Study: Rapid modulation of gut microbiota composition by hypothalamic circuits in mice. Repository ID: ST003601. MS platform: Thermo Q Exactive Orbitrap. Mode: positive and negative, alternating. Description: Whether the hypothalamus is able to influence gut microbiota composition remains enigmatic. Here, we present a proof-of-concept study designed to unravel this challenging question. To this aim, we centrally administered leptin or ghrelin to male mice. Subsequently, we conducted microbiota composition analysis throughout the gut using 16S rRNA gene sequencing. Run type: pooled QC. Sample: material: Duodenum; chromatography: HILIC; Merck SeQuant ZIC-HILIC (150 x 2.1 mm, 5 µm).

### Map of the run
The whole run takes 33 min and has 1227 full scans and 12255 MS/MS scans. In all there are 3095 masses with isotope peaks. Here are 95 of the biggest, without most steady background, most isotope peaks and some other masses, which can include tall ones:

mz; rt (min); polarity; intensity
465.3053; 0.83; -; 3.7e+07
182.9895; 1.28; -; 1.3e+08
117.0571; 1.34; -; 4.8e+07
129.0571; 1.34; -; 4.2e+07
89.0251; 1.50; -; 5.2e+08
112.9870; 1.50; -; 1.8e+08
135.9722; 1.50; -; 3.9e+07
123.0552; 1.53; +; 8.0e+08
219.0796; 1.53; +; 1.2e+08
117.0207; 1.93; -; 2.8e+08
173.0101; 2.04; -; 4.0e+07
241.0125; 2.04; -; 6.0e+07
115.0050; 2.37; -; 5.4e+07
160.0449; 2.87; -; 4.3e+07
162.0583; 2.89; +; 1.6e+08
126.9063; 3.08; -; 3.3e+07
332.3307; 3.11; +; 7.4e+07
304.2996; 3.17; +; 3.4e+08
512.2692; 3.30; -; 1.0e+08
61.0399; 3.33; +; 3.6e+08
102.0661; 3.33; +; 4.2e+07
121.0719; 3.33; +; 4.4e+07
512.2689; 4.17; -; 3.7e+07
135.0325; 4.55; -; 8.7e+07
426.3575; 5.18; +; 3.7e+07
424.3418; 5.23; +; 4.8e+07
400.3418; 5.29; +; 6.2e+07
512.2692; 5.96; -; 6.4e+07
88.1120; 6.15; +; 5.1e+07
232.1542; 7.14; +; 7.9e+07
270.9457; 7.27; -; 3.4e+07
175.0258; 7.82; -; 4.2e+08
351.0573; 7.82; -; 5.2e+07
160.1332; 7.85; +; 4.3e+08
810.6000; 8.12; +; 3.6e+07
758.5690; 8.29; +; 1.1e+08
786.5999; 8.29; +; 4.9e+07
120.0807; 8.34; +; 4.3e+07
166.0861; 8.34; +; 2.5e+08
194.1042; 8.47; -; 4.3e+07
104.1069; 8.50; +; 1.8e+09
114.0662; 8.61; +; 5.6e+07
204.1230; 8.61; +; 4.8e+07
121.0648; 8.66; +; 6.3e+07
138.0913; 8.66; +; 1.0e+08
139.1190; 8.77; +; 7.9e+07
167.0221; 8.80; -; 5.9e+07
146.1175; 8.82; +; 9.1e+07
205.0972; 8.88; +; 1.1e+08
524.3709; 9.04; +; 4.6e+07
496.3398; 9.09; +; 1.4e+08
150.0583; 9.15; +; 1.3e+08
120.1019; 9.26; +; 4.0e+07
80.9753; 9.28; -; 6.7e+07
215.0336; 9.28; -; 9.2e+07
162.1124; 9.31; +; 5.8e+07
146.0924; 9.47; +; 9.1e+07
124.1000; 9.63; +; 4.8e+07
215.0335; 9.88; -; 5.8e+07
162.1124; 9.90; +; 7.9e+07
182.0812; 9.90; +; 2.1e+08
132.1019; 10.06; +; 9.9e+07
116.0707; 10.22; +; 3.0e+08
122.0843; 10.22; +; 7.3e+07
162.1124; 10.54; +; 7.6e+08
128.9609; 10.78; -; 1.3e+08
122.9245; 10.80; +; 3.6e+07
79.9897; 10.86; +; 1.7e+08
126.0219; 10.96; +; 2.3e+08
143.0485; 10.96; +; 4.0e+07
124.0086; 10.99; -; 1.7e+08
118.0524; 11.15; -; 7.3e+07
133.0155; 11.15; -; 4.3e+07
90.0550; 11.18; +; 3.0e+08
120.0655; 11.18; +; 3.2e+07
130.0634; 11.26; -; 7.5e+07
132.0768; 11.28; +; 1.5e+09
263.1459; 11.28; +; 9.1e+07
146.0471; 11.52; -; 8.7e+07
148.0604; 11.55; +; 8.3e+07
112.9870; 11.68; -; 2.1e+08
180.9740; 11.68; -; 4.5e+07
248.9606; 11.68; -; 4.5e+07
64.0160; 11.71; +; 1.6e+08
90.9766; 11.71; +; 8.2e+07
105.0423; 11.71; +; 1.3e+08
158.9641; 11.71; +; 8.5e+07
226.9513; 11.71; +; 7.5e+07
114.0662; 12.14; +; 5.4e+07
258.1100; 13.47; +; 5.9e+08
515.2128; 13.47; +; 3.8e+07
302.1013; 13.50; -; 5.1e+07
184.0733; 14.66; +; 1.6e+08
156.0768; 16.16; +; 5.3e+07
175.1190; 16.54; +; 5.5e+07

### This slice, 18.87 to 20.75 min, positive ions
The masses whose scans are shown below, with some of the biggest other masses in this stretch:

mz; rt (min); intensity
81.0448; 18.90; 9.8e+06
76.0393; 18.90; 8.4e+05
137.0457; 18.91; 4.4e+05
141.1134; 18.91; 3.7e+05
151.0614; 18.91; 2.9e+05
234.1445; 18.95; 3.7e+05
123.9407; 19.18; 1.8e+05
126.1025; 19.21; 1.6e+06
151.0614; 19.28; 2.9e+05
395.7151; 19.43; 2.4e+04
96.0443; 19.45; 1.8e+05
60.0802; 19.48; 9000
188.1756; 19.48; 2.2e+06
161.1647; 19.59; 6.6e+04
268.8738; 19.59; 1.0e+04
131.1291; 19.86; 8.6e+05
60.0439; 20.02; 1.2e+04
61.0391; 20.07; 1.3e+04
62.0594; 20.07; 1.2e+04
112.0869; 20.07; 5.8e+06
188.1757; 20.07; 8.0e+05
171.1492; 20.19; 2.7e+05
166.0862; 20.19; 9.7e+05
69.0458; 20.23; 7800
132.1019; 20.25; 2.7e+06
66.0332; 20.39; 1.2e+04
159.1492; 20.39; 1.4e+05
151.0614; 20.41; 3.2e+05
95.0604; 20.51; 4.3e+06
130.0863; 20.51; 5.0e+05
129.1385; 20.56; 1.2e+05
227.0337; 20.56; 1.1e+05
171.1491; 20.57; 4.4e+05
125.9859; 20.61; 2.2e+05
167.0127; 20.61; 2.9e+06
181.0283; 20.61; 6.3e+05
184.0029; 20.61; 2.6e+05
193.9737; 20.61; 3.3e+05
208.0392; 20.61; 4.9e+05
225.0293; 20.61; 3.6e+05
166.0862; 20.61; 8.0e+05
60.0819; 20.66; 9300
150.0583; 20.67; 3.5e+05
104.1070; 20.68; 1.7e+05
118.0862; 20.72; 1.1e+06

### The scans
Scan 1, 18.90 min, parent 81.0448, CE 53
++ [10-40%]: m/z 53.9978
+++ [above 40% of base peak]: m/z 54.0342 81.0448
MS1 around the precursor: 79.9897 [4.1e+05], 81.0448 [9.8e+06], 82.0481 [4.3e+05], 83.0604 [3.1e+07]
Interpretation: Ion C4H5N2+, likely [M+H]+ of C4H4N2; structure open. Estimated probability 0.88.
Structure candidates for C4H4N2 [M+H]+, most likely first:
  Pyrimidine, c1cncnc1 (0.29)
  Pyridazine, c1ccnnc1 (0.07)
  Pyrazine, c1cnccn1 (0.07)
  something else (0.57)
Assigned peaks:
  54.0342 C3H4N+
  81.0448 precursor

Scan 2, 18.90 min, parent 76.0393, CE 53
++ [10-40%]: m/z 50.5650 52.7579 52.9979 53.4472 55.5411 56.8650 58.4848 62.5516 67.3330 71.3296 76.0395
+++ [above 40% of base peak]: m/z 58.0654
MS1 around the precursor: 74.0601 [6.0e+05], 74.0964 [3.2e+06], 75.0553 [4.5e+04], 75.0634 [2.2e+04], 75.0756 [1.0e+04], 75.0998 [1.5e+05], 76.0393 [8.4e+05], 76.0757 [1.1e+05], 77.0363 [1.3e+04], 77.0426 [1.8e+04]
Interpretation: Ion formula C2H6NO2+; adduct and structure open. This scan alone may not settle the call. Some main peaks are unassigned, so the spectrum may be mixed.

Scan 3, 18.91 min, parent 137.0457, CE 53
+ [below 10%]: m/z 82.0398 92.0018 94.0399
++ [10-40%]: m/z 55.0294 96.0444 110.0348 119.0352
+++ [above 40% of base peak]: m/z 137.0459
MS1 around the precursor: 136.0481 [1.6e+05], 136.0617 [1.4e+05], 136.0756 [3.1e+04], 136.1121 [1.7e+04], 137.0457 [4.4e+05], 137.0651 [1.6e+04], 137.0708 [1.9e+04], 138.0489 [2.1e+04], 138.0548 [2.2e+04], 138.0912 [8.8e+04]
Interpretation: [M+H]+ of C5H4N4O, probably Hypoxanthine, Oc1ncnc2nc[nH]c12. Estimated probability 0.79.
Structure candidates for C5H4N4O [M+H]+, most likely first:
  Hypoxanthine, Oc1ncnc2nc[nH]c12 (0.79)
  Allopurinol, Oc1ncnc2n[nH]cc12 (0.05)
  something else (0.16)
Assigned peaks:
  55.0294 C2H3N2+
  82.0398 C3H4N3+
  94.0399 C4H4N3+
  110.0348 C4H4N3O+
  119.0352 C5H3N4+
  137.0459 precursor

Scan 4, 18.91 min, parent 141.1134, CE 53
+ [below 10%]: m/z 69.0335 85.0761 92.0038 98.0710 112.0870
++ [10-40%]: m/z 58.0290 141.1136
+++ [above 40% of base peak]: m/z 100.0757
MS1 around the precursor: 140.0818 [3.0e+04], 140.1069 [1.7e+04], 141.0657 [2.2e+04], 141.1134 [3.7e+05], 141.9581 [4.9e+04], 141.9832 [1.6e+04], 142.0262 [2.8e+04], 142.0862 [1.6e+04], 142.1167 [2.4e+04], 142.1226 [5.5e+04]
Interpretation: Ion formula C6H13N4+; adduct and structure open.

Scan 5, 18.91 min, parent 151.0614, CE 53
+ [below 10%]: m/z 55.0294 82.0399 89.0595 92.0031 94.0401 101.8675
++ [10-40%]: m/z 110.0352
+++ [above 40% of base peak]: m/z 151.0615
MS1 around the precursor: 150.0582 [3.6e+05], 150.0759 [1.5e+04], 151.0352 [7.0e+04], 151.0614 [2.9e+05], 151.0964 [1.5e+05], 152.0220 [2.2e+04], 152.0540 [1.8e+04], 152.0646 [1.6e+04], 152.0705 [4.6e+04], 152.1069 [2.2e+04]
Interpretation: Ion formula C6H7N4O+; adduct and structure open. Estimated probability 1.00.
Assigned peaks:
  55.0294 C2H3N2+
  82.0399 C3H4N3+
  94.0401 C4H4N3+
  110.0352 C4H4N3O+
  151.0615 precursor

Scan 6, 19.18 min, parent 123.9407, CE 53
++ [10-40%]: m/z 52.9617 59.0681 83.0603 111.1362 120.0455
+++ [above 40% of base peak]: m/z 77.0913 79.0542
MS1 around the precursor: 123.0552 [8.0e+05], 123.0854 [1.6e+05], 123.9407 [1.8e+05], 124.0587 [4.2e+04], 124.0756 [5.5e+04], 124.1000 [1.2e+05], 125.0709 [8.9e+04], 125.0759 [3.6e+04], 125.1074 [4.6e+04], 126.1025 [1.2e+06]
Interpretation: Unassigned. The spectrum may be mixed.

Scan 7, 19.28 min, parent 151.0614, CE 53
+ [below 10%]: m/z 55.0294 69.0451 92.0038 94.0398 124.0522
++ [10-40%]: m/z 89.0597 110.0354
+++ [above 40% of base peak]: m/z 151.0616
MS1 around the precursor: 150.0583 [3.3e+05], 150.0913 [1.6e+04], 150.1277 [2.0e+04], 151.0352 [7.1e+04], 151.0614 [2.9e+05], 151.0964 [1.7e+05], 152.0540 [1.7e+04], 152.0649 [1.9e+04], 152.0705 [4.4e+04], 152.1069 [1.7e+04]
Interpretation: Ion formula C6H7N4O+; adduct and structure open. Estimated probability 1.00. Class: Imidazopyrimidines.
Assigned peaks:
  55.0294 C2H3N2+
  69.0451 C3H5N2+
  94.0398 C4H4N3+
  110.0354 C4H4N3O+
  151.0616 precursor

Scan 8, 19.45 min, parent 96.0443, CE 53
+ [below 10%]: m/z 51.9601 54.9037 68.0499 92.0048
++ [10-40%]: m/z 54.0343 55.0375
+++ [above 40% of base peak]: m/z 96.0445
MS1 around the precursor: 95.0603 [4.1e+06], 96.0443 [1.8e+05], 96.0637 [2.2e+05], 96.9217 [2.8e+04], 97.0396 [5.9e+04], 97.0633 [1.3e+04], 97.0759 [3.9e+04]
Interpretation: Ion formula C5H6NO+; adduct and structure open. The spectrum may be mixed.

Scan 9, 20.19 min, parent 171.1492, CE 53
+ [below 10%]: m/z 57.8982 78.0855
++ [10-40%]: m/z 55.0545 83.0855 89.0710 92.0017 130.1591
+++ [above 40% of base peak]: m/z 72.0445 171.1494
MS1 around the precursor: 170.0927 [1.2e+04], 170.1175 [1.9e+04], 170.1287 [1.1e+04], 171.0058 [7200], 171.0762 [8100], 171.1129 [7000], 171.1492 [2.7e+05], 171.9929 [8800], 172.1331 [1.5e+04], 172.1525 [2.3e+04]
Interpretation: Ion C9H19N2O+, likely [M+H]+ of C9H18N2O; structure open. Estimated probability 0.92.
Structure candidates for C9H18N2O [M+H]+, most likely first:
  3-Cyclohexyl-1,1-dimethylurea, CN(C)C(=O)NC1CCCCC1 (0.44)
  something else (0.56)
Assigned peaks:
  55.0545 C4H7+
  72.0445 C3H6NO+
  83.0855 C6H11+
  89.0710 C3H9N2O+
  171.1494 precursor

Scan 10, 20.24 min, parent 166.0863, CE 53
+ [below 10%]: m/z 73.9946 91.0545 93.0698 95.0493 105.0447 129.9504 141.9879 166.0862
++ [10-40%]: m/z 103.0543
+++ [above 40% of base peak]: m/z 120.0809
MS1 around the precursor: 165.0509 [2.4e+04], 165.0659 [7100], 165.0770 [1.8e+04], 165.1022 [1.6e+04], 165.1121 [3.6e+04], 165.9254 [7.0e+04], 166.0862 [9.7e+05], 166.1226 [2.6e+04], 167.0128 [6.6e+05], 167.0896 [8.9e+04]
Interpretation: [M+H]+ of Phenylalanine (C9H11NO2); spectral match. NC(Cc1ccccc1)C(=O)O.
Assigned peaks:
  91.0545 C7H7+ benzyl/tropylium
  93.0698 C7H9+ (piece *Cc1ccccc1)
  95.0493 C6H7O+
  103.0543 C8H7+
  120.0809 C8H10N+ phenylalanine immonium
  166.0862 precursor

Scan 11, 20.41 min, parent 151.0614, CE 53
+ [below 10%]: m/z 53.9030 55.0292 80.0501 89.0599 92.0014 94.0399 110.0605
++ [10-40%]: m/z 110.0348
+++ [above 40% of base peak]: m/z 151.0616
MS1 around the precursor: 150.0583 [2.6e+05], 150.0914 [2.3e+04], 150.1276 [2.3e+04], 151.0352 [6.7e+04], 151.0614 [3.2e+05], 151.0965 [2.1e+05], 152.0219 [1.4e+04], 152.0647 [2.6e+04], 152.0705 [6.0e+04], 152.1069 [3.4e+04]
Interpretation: Ion formula C6H7N4O+; adduct and structure open. Estimated probability 1.00.
Assigned peaks:
  55.0292 C2H3N2+
  80.0501 C5H6N+
  92.0014 C4N2O+•
  94.0399 C4H4N3+
  110.0348 C4H4N3O+
  151.0616 precursor

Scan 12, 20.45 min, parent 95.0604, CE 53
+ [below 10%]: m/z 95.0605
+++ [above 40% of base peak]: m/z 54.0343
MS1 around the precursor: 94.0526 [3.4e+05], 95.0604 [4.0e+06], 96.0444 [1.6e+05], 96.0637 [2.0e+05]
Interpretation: Ion formula C5H7N2+; adduct and structure open. Estimated probability 1.00.
Assigned peaks:
  54.0343 C3H4N+
  95.0605 precursor

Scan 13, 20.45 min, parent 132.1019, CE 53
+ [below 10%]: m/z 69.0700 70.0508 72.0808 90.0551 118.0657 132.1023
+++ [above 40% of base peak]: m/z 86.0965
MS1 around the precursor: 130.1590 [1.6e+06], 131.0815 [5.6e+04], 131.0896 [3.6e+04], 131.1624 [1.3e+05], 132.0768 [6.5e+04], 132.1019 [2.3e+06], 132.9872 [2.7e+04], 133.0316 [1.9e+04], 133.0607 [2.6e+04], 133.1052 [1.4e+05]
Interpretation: Ion formula C6H14NO2+; adduct and structure open. Estimated probability 1.00. Class: Carboxylic acids and derivatives.
Assigned peaks:
  69.0700 C5H9+
  86.0965 C5H12N+
  90.0551 C3H8NO2+
  132.1023 precursor

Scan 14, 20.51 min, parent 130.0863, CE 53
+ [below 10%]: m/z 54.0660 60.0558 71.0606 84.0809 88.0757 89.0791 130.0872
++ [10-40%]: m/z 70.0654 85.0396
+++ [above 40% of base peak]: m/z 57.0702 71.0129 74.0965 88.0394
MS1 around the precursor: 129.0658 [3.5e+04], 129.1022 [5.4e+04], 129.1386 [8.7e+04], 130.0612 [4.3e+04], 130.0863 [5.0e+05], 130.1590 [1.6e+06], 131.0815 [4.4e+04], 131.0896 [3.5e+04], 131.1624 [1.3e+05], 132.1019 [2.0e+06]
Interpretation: Ion C6H12NO2+, likely [M+H]+ of C6H11NO2; structure open. Estimated probability 0.93.
Structure candidates for C6H11NO2 [M+H]+, most likely first:
  CC(C)NC(=O)C=CO (in silico) (0.09)
  3-propoxyprop-2-enamide, CCCOC=CC(N)=O (0.03)
  3-hydroxy-N-propylprop-2-enamide, CCCNC(=O)C=CO (0.03)
  something else (0.85)
Assigned peaks:
  57.0702 C4H9+
  70.0654 C4H8N+
  71.0129 C3H3O2+
  74.0965 C4H12N+
  84.0809 C5H10N+
  88.0394 C3H6NO2+
  88.0757 C4H10NO+
  130.0872 precursor

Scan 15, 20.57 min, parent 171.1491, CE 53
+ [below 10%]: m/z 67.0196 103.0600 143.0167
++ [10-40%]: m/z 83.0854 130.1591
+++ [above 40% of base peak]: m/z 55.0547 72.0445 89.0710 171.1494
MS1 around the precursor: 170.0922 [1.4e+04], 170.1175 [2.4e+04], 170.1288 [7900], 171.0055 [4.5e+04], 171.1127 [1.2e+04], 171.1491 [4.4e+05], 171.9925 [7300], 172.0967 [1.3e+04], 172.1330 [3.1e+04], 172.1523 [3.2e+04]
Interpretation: Ion C9H19N2O+, likely [M+H]+ of C9H18N2O; structure open. Estimated probability 0.92.
Structure candidates for C9H18N2O [M+H]+, most likely first:
  3-Cyclohexyl-1,1-dimethylurea, CN(C)C(=O)NC1CCCCC1 (0.44)
  something else (0.56)
Assigned peaks:
  55.0547 C4H7+
  72.0445 C3H6NO+
  83.0854 C6H11+
  89.0710 C3H9N2O+
  171.1494 precursor

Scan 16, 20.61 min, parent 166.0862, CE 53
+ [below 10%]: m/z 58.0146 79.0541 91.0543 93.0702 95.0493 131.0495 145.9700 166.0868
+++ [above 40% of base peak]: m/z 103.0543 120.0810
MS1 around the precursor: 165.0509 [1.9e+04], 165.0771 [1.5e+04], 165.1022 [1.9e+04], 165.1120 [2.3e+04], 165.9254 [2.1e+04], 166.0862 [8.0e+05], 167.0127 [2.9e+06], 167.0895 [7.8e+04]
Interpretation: [M+H]+, C9H11NO2, NC(Cc1ccccc1)C(=O)O, Phenylalanine [level 2]. (Carboxylic acids and derivatives).
Assigned peaks:
  79.0541 C6H7+ (piece *c1ccccc1)
  91.0543 C7H7+ benzyl/tropylium
  93.0702 C7H9+ (piece *Cc1ccccc1)
  95.0493 C6H7O+
  103.0543 C8H7+
  120.0810 C8H10N+ phenylalanine immonium
  166.0868 precursor

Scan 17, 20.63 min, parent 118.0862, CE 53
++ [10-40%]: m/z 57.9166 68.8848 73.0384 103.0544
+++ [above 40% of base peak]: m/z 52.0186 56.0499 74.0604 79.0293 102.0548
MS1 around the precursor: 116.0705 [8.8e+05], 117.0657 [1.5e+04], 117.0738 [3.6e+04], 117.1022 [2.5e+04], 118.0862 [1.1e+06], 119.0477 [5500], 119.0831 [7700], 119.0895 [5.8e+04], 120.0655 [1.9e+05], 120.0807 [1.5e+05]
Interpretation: Ion formula C5H12NO2+; adduct and structure open. Estimated probability 0.99.
Assigned peaks:
  52.0186 C3H2N+
  56.0499 C3H6N+
  74.0604 C3H8NO+
  102.0548 C4H8NO2+

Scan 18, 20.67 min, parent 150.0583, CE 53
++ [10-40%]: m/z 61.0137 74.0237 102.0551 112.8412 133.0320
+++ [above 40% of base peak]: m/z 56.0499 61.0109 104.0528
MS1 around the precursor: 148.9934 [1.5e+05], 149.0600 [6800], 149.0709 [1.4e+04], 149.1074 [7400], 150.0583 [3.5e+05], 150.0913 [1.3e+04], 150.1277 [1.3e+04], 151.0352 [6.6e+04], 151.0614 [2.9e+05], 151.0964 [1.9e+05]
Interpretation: [M+H]+, C5H11NO2S, CSCCC(N)C(=O)O, Methionine [level 2] Isomers are not excluded. Class: Organic acids and derivatives / Carboxylic acids and derivatives.
Assigned peaks:
  56.0499 C3H6N+
  61.0109 C2H5S+
  102.0551 C4H8NO2+
  104.0528 C4H10NS+
  133.0320 C5H9O2S+

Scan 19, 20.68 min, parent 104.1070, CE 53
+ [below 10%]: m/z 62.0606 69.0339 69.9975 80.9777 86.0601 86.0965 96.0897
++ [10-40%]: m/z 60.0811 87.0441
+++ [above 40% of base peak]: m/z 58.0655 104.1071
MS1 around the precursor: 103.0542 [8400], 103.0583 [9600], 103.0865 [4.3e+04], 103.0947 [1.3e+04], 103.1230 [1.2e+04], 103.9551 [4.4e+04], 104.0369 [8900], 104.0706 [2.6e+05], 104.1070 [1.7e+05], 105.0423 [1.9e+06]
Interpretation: [M]+ of C5H14NO: Choline, C[N+](C)(C)CCO. Estimated probability 0.93. Class: Organonitrogen compounds.
Structure candidates for C5H14NO [M]+, most likely first:
  Choline, C[N+](C)(C)CCO (0.93)
  something else (0.07)
Assigned peaks:
  58.0655 C3H8N+ dimethyliminium
  60.0811 C3H10N+ protonated trimethylamine
  62.0606 C2H8NO+
  86.0965 C5H12N+
  104.1071 precursor

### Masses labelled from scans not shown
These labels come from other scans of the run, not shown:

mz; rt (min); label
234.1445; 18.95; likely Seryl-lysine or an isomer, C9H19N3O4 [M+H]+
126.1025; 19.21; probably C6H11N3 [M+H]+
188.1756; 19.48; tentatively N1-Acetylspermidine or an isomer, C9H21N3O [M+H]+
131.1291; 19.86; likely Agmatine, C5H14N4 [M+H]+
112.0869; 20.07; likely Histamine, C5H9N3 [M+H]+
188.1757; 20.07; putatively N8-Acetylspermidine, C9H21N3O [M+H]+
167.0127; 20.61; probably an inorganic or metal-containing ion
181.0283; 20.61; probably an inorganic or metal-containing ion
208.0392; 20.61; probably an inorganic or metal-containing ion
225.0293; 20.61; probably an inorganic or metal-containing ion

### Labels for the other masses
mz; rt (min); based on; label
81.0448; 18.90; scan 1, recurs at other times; probably C4H4N2 [M+H]+ (perhaps background, or a peak's tail)
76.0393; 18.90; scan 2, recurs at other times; probably C2H6NO2+ (the spectrum may be mixed) (perhaps background, or a peak's tail)
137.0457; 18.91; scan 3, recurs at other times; likely Hypoxanthine, C5H4N4O [M+H]+ (perhaps background, or a peak's tail)
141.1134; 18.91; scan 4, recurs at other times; probably C6H13N4+ (perhaps background, or a peak's tail)
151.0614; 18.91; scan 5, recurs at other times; C6H7N4O+ (perhaps background, or a peak's tail)
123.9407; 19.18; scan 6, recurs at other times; no label (perhaps background, or a peak's tail)
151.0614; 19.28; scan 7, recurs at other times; C6H7N4O+ (perhaps background, or a peak's tail)
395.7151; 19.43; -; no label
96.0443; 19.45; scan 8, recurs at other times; probably C5H6NO+ (the spectrum may be mixed) (perhaps background, or a peak's tail)
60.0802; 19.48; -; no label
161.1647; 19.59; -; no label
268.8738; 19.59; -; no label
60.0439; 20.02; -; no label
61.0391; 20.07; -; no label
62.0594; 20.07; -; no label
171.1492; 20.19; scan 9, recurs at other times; probably C9H18N2O [M+H]+ (perhaps background, or a peak's tail)
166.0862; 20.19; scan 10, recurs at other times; putatively Phenylalanine, C9H11NO2 [M+H]+ (perhaps background, or a peak's tail)
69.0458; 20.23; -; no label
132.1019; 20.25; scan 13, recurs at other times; C6H14NO2+ (perhaps background, or a peak's tail)
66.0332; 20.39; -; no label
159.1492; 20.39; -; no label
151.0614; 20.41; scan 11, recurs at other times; C6H7N4O+ (perhaps background, or a peak's tail)
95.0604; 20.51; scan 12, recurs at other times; C5H7N2+ (perhaps background, or a peak's tail)
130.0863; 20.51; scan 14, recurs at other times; probably C6H11NO2 [M+H]+ (perhaps background, or a peak's tail)
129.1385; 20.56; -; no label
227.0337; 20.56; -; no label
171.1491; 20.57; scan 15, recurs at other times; probably C9H18N2O [M+H]+ (perhaps background, or a peak's tail)
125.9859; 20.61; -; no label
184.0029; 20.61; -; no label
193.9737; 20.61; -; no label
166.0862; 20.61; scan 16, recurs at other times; putatively Phenylalanine, C9H11NO2 [M+H]+ (perhaps background, or a peak's tail)
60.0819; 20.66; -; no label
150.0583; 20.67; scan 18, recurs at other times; putatively Methionine, C5H11NO2S [M+H]+ (perhaps background, or a peak's tail)
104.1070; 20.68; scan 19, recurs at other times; Choline, C5H14NO [M]+ (perhaps background, or a peak's tail)
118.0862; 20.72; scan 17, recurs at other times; C5H12NO2+ (perhaps background, or a peak's tail)